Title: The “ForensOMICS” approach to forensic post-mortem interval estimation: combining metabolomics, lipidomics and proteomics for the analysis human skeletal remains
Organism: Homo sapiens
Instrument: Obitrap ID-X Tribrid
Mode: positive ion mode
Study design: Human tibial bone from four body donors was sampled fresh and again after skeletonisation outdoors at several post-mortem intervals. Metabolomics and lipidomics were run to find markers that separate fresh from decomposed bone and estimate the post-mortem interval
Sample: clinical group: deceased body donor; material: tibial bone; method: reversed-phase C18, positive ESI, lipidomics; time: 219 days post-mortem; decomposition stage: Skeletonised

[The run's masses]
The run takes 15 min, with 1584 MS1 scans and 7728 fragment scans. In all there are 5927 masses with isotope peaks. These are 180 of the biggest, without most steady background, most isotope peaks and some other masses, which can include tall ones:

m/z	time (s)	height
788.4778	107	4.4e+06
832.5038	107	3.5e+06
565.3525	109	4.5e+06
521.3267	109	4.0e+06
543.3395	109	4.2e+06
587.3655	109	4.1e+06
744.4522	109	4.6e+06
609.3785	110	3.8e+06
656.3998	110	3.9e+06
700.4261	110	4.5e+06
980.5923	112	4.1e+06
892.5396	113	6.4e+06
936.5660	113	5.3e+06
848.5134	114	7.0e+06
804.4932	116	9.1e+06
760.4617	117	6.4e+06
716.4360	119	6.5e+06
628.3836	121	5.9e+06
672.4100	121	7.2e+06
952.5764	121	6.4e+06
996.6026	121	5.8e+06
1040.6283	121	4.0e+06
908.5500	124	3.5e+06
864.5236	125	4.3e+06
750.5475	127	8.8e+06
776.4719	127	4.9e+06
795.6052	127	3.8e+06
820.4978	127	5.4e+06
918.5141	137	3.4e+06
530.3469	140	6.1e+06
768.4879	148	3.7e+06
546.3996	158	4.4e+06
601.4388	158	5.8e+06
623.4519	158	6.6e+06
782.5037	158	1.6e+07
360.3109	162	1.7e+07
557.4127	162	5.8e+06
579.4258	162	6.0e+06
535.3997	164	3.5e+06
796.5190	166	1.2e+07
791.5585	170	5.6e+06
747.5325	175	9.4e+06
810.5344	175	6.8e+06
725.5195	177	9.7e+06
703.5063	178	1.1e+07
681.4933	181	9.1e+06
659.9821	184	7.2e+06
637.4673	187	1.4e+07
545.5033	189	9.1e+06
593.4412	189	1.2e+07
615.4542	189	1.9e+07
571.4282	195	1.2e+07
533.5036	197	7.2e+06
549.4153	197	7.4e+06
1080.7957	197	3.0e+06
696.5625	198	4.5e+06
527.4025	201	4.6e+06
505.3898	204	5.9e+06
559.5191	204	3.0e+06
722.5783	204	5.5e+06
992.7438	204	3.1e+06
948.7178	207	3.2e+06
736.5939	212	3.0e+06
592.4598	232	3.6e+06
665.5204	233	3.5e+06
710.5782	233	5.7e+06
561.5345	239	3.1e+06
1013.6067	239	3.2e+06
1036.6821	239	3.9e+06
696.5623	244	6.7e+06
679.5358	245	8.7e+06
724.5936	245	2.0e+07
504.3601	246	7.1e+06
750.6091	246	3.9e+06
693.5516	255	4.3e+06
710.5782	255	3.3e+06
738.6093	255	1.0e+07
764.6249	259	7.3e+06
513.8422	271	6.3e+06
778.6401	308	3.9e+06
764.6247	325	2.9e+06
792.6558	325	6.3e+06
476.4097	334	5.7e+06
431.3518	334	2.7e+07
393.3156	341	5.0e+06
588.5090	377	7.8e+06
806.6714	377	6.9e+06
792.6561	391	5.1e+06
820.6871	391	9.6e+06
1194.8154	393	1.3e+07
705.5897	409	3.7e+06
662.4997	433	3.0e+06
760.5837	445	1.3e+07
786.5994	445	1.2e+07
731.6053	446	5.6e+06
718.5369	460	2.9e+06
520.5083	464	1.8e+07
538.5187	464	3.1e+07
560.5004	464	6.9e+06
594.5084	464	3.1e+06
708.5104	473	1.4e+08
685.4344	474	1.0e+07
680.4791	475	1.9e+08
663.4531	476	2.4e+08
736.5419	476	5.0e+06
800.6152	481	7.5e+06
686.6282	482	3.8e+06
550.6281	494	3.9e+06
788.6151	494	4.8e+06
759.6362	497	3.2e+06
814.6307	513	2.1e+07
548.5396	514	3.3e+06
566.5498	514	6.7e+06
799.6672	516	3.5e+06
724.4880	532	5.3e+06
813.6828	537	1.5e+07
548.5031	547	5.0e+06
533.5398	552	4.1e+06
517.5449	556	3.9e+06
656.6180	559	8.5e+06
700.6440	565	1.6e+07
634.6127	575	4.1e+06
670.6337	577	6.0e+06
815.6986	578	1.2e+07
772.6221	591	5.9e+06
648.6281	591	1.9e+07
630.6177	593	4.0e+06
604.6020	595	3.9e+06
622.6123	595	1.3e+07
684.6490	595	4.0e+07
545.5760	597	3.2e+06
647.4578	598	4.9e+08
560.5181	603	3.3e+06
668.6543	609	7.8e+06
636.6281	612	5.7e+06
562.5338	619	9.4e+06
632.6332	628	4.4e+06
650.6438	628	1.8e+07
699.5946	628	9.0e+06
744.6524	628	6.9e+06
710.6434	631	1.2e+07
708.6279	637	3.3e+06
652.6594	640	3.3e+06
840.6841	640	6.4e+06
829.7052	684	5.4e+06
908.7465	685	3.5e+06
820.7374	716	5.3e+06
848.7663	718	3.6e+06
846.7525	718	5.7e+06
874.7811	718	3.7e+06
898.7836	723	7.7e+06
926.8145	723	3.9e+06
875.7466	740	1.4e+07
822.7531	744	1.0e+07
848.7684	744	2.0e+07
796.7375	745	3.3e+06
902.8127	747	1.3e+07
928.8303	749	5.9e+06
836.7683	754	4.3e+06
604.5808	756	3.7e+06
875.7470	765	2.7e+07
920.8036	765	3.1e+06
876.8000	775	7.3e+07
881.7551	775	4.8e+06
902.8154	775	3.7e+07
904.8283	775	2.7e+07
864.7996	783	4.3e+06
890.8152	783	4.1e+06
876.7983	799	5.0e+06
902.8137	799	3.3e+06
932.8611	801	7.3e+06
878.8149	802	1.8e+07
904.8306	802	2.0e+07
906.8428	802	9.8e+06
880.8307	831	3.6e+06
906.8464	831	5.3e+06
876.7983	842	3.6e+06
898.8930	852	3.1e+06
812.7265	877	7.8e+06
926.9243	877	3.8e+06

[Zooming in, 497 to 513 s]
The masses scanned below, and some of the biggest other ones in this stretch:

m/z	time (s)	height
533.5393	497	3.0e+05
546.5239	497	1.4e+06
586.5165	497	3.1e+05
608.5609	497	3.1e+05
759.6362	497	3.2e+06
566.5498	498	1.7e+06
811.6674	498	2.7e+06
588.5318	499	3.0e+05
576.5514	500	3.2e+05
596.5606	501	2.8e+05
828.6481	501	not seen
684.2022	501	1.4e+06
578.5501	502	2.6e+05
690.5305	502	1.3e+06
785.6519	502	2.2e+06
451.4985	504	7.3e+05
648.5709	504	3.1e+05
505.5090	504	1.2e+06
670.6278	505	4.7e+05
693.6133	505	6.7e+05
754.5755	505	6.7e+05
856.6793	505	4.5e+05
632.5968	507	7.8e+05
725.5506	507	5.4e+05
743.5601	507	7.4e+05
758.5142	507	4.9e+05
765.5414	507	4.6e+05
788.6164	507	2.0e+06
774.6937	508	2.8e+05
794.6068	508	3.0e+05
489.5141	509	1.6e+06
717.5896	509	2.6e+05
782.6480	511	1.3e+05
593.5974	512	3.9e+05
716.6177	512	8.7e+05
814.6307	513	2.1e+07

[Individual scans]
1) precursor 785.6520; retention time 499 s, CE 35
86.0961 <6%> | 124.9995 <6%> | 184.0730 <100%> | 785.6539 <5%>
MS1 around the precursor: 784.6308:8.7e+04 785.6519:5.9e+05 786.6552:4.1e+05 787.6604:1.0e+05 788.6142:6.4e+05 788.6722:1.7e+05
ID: Level 3: SM 40:2;O2 | C45H89N2O6P | [M+H]+.
Assigned peaks: 785.6539 = precursor; 184.0730 = C5H15NO4P+; 124.9995 = C2H6O4P+; 86.0961 = C5H12N+

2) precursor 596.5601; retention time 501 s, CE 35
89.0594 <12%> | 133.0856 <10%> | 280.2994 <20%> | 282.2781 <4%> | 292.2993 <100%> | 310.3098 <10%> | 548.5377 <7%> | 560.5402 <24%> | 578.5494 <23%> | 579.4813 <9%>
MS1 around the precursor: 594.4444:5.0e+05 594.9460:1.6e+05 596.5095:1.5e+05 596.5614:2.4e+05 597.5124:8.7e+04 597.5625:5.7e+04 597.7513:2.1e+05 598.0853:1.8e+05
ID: Ion C37H74NO4+, likely [M+H]+ of C37H73NO4; structure open. Estimated probability 0.99.
Assigned peaks: 578.5494 = C37H72NO3+ (loss of H2O); 560.5402 = C37H70NO2+ (loss of 2 H2O); 548.5377 = C36H70NO2+ (loss of CH4O2); 310.3098 = C20H40NO+; 292.2993 = C20H38N+; 282.2781 = C18H36NO+; 280.2994 = C19H38N+

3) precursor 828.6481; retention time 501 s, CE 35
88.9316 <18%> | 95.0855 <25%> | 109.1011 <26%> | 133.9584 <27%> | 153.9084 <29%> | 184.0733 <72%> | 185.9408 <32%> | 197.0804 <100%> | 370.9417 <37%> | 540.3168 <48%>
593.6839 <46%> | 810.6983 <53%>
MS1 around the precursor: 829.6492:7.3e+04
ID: Precursor ion composition C47H91NO8P+; no structure assigned.
Assigned peaks: 197.0804 = C10H13O4+; 184.0733 = C5H15NO4P+; 109.1011 = C8H13+; 95.0855 = C7H11+

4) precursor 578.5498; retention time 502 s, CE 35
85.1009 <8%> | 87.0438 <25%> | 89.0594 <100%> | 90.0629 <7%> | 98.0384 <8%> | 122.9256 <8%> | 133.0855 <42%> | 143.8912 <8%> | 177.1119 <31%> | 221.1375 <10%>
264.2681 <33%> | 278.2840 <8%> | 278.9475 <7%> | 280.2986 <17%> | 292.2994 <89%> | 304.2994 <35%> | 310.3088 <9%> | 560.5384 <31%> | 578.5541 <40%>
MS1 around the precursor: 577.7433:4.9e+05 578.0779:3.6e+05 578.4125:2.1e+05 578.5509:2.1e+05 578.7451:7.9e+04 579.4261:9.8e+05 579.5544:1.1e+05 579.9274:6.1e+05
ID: Ion C37H72NO3+, likely [M+H]+ of C37H71NO3; structure open. Estimated probability 0.96.
Assigned peaks: 578.5541 = precursor; 560.5384 = C37H70NO2+ (loss of H2O); 310.3088 = C20H40NO+; 304.2994 = C21H38N+; 292.2994 = C20H38N+; 280.2986 = C19H38N+; 278.2840 = C19H36N+; 264.2681 = C18H34N+; 87.0438 = C4H7O2+; 85.1009 = C6H13+

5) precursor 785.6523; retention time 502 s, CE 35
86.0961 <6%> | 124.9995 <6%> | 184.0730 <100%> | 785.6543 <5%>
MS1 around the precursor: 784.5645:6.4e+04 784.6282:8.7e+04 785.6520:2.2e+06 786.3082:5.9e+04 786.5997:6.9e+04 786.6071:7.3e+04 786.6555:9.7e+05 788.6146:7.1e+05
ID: [M+H]+ of SM 40:2;O2, C45H89N2O6P. Estimated probability 0.97.
Assigned peaks: 785.6543 = precursor; 184.0730 = C5H15NO4P+; 124.9995 = C2H6O4P+; 86.0961 = C5H12N+

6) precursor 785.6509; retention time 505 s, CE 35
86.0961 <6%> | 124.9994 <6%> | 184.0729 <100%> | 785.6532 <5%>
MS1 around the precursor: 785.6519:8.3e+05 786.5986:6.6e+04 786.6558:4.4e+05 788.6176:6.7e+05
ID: [M+H]+ of SM 40:2;O2, C45H89N2O6P. Estimated probability 0.96.
Assigned peaks: 785.6532 = precursor; 184.0729 = C5H15NO4P+; 124.9994 = C2H6O4P+; 86.0961 = C5H12N+

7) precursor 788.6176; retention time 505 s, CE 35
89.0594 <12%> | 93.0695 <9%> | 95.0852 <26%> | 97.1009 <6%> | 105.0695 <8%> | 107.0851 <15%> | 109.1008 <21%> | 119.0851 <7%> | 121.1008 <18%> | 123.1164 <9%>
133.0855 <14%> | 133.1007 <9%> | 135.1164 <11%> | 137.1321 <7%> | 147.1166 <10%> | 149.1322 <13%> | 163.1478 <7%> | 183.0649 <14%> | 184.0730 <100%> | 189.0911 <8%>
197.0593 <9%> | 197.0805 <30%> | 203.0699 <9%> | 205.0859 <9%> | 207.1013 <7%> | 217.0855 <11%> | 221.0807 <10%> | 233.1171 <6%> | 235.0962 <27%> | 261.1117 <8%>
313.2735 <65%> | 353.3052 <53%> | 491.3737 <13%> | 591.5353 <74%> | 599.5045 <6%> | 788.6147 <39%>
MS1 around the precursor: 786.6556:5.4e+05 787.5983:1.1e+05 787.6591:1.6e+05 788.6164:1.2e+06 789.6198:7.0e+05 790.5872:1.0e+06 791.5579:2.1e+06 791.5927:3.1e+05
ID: phosphatidylcholine; PC 36:1; C44H86NO8P; [M+H]+.
Assigned peaks: 788.6147 = precursor; 353.3052 = C22H41O3+; 313.2735 = C19H37O3+; 261.1117 = C15H17O4+; 235.0962 = C13H15O4+; 233.1171 = C14H17O3+; 221.0807 = C12H13O4+; 217.0855 = C13H13O3+; 207.1013 = C12H15O3+; 205.0859 = C12H13O3+; 203.0699 = C12H11O3+; 197.0805 = C10H13O4+; 197.0593 = C13H9O2+; 189.0911 = C12H13O2+; 184.0730 = C5H15NO4P+; 183.0649 = C9H11O4+; 163.1478 = C12H19+; 149.1322 = C11H17+; 147.1166 = C11H15+; 137.1321 = C10H17+; 135.1164 = C10H15+; 123.1164 = C9H15+; 121.1008 = C9H13+; 119.0851 = C9H11+; 109.1008 = C8H13+; 107.0851 = C8H11+; 105.0695 = C8H9+; 97.1009 = C7H13+; 95.0852 = C7H11+; 93.0695 = C7H9+

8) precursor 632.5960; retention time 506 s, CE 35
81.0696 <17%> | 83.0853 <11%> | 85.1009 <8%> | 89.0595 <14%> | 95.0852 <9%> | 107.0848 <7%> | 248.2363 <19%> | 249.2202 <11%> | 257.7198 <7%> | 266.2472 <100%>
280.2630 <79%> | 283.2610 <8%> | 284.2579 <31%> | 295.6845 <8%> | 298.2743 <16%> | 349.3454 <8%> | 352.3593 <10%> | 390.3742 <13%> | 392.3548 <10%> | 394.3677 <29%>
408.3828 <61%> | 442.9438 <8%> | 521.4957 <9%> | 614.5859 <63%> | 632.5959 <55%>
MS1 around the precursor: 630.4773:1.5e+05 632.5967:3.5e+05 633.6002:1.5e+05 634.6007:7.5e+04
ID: Ion C41H78NO3+, likely [M+H-H2O]+ of C41H79NO4; structure open. Estimated probability 0.93.
Assigned peaks: 632.5959 = precursor; 614.5859 = C41H76NO2+ (loss of H2O); 408.3828 = C26H50NO2+; 394.3677 = C25H48NO2+; 349.3454 = C24H45O+; 298.2743 = C18H36NO2+; 284.2579 = C17H34NO2+; 280.2630 = C18H34NO+; 266.2472 = C17H32NO+; 249.2202 = C17H29O+; 248.2363 = C17H30N+; 107.0848 = C8H11+; 95.0852 = C7H11+; 85.1009 = C6H13+; 83.0853 = C6H11+; 81.0696 = C6H9+

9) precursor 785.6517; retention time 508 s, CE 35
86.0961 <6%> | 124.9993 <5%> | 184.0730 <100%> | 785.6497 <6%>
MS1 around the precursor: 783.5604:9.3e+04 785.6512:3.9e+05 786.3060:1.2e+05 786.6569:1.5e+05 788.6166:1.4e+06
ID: Level 3: SM 40:2;O2 | C45H89N2O6P | [M+H]+. Only the total of carbons and double bonds is known.
Assigned peaks: 785.6497 = precursor; 184.0730 = C5H15NO4P+; 124.9993 = C2H6O4P+; 86.0961 = C5H12N+

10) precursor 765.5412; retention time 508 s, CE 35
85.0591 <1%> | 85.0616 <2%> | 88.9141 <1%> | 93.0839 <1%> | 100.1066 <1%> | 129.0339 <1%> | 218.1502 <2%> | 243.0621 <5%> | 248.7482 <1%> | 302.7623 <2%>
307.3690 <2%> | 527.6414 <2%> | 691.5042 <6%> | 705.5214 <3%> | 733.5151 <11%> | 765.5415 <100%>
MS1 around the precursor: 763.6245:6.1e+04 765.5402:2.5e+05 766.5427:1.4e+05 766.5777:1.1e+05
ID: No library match. Formula: undetermined. Mass differences fit CH4O to 733.5151, C2H4O2 to 705.5214.

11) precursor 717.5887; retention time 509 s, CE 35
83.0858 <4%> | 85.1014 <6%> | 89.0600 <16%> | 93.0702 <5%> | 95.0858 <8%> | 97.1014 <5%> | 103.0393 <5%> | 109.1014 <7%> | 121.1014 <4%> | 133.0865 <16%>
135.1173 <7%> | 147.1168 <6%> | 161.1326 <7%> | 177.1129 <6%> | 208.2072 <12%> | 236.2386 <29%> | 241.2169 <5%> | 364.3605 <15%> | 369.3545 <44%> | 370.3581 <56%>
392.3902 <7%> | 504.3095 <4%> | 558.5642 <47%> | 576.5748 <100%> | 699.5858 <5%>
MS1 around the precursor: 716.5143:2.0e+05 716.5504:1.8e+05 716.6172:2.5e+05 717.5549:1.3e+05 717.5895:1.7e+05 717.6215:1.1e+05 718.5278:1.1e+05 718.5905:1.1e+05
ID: Ion formula C40H82N2O6P+; adduct and structure open. Estimated probability 0.91. Likely class: Organic phosphoric acids and derivatives.
Assigned peaks: 161.1326 = C12H17+; 147.1168 = C11H15+; 135.1173 = C10H15+; 121.1014 = C9H13+; 109.1014 = C8H13+; 103.0393 = C4H7O3+; 97.1014 = C7H13+; 95.0858 = C7H11+; 93.0702 = C7H9+; 85.1014 = C6H13+; 83.0858 = C6H11+

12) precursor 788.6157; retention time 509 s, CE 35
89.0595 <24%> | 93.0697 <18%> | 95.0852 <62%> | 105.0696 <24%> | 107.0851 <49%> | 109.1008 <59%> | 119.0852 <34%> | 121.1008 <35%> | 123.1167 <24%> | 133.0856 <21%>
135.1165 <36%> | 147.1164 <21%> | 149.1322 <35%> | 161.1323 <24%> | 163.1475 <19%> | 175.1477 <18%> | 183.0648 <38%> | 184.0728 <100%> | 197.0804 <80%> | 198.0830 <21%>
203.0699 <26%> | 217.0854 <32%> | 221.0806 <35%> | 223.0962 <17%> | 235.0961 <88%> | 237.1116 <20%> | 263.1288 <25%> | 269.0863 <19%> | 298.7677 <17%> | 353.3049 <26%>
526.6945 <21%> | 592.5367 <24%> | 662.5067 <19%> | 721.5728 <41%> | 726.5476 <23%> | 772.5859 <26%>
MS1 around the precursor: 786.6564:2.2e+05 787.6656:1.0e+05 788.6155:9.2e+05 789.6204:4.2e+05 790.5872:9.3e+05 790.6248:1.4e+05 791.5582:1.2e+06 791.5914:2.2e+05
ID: [M+H]+ of PC 36:1, C44H86NO8P (rule-based lipid annotation). Sum composition; the individual chains are not resolved.
Assigned peaks: 721.5728 = C40H82O8P+ (loss of C4H5N); 353.3049 = C22H41O3+; 263.1288 = C18H17NO+•; 237.1116 = C13H17O4+; 235.0961 = C13H15O4+; 223.0962 = C12H15O4+; 221.0806 = C12H13O4+; 217.0854 = C13H13O3+; 203.0699 = C12H11O3+; 197.0804 = C10H13O4+; 184.0728 = C5H15NO4P+; 183.0648 = C9H11O4+; 175.1477 = C13H19+; 163.1475 = C12H19+; 161.1323 = C12H17+; 149.1322 = C11H17+; 147.1164 = C11H15+; 135.1165 = C10H15+; 123.1167 = C9H15+; 121.1008 = C9H13+; 119.0852 = C9H11+; 109.1008 = C8H13+; 107.0851 = C8H11+; 105.0696 = C8H9+; 95.0852 = C7H11+; 93.0697 = C7H9+

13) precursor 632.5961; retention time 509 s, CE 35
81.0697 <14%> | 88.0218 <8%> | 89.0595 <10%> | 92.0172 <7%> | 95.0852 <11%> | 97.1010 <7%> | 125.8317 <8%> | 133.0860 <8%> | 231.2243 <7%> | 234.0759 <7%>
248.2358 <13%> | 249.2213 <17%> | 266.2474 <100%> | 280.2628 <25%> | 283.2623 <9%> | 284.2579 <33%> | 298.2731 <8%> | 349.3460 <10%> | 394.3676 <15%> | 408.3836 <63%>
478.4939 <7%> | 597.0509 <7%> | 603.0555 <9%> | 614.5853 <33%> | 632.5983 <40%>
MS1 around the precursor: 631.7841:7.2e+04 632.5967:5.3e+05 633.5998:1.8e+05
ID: Ion C41H78NO3+, likely [M+H-H2O]+ of C41H79NO4; structure open. Estimated probability 0.92.
Assigned peaks: 632.5983 = precursor; 614.5853 = C41H76NO2+ (loss of H2O); 408.3836 = C26H50NO2+; 394.3676 = C25H48NO2+; 349.3460 = C24H45O+; 298.2731 = C18H36NO2+; 284.2579 = C17H34NO2+; 283.2623 = C18H35O2+; 280.2628 = C18H34NO+; 266.2474 = C17H32NO+; 249.2213 = C17H29O+; 248.2358 = C17H30N+; 97.1010 = C7H13+; 95.0852 = C7H11+; 81.0697 = C6H9+

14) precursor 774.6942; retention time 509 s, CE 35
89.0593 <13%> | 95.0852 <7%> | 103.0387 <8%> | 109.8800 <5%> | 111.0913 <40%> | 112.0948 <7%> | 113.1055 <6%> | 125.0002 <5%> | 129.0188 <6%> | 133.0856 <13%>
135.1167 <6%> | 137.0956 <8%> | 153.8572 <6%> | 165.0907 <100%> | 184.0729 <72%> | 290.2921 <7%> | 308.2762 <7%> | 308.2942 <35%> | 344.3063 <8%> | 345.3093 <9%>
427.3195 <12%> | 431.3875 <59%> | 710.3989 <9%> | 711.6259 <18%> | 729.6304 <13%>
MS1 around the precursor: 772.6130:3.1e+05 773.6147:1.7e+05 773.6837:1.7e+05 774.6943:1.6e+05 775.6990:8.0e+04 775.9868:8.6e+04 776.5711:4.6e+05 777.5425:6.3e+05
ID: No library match. Formula: undetermined. Small ions: 137.0956 C9H13O+, 135.1167 C10H15+, 111.0913 C6H11N2+, 103.0387 C4H7O3+, 95.0852 C7H11+, 89.0593 C4H9O2+.

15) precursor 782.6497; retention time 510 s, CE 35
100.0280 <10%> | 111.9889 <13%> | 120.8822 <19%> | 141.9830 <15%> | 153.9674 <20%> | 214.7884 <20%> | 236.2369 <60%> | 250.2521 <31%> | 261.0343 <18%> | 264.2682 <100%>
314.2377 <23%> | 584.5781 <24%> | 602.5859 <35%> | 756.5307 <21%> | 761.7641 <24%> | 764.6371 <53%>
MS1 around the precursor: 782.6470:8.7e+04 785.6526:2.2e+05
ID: HexCer 40:2;O2, C46H87NO8, [M+H]+; hexosylceramide by its class-specific fragments.
Assigned peaks: 764.6371 = C46H86NO7+ (loss of H2O); 602.5859 = C40H76NO2+ (loss of C6H12O6); 264.2682 = C18H34N+; 250.2521 = C17H32N+; 236.2369 = C16H30N+

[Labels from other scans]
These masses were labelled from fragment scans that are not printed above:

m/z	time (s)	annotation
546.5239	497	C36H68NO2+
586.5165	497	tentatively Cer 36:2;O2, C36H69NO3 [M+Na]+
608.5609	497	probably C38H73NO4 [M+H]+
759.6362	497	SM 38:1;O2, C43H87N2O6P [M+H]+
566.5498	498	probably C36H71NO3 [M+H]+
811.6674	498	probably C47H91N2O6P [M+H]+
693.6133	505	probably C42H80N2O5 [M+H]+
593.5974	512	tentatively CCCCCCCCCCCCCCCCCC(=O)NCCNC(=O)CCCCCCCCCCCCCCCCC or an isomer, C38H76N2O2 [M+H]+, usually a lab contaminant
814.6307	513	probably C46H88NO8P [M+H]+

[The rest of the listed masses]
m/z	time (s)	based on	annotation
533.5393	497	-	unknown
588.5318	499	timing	probably [M+Na]+ of the molecule that gives 566.5498 (C36H71NO3)
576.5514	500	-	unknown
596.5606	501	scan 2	probably C37H73NO4 [M+H]+
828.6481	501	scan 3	C47H91NO8P+ (not in the survey scan, so doubtful)
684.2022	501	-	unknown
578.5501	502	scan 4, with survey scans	probably an isotope peak of 576.5514, and not the ion that its scan alone suggests
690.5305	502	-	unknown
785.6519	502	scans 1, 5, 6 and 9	SM 40:2;O2, C45H89N2O6P [M+H]+
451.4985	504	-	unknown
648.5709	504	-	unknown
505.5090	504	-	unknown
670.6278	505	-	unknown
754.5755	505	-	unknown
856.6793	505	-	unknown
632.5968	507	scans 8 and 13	probably C41H79NO4 [M+H-H2O]+
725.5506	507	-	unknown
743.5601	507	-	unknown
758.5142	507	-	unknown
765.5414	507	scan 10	unknown
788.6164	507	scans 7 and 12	PC 36:1, C44H86NO8P [M+H]+
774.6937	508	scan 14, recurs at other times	unknown (perhaps background, or a peak's tail)
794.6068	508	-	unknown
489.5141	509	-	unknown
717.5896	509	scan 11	C40H82N2O6P+
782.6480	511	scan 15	HexCer 40:2;O2, C46H87NO8 [M+H]+
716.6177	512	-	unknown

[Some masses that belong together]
- At 498 s, 2 masses probably come from one molecule, C36H71NO3: 566.5498 [M+H]+ and 588.5318 [M+Na]+.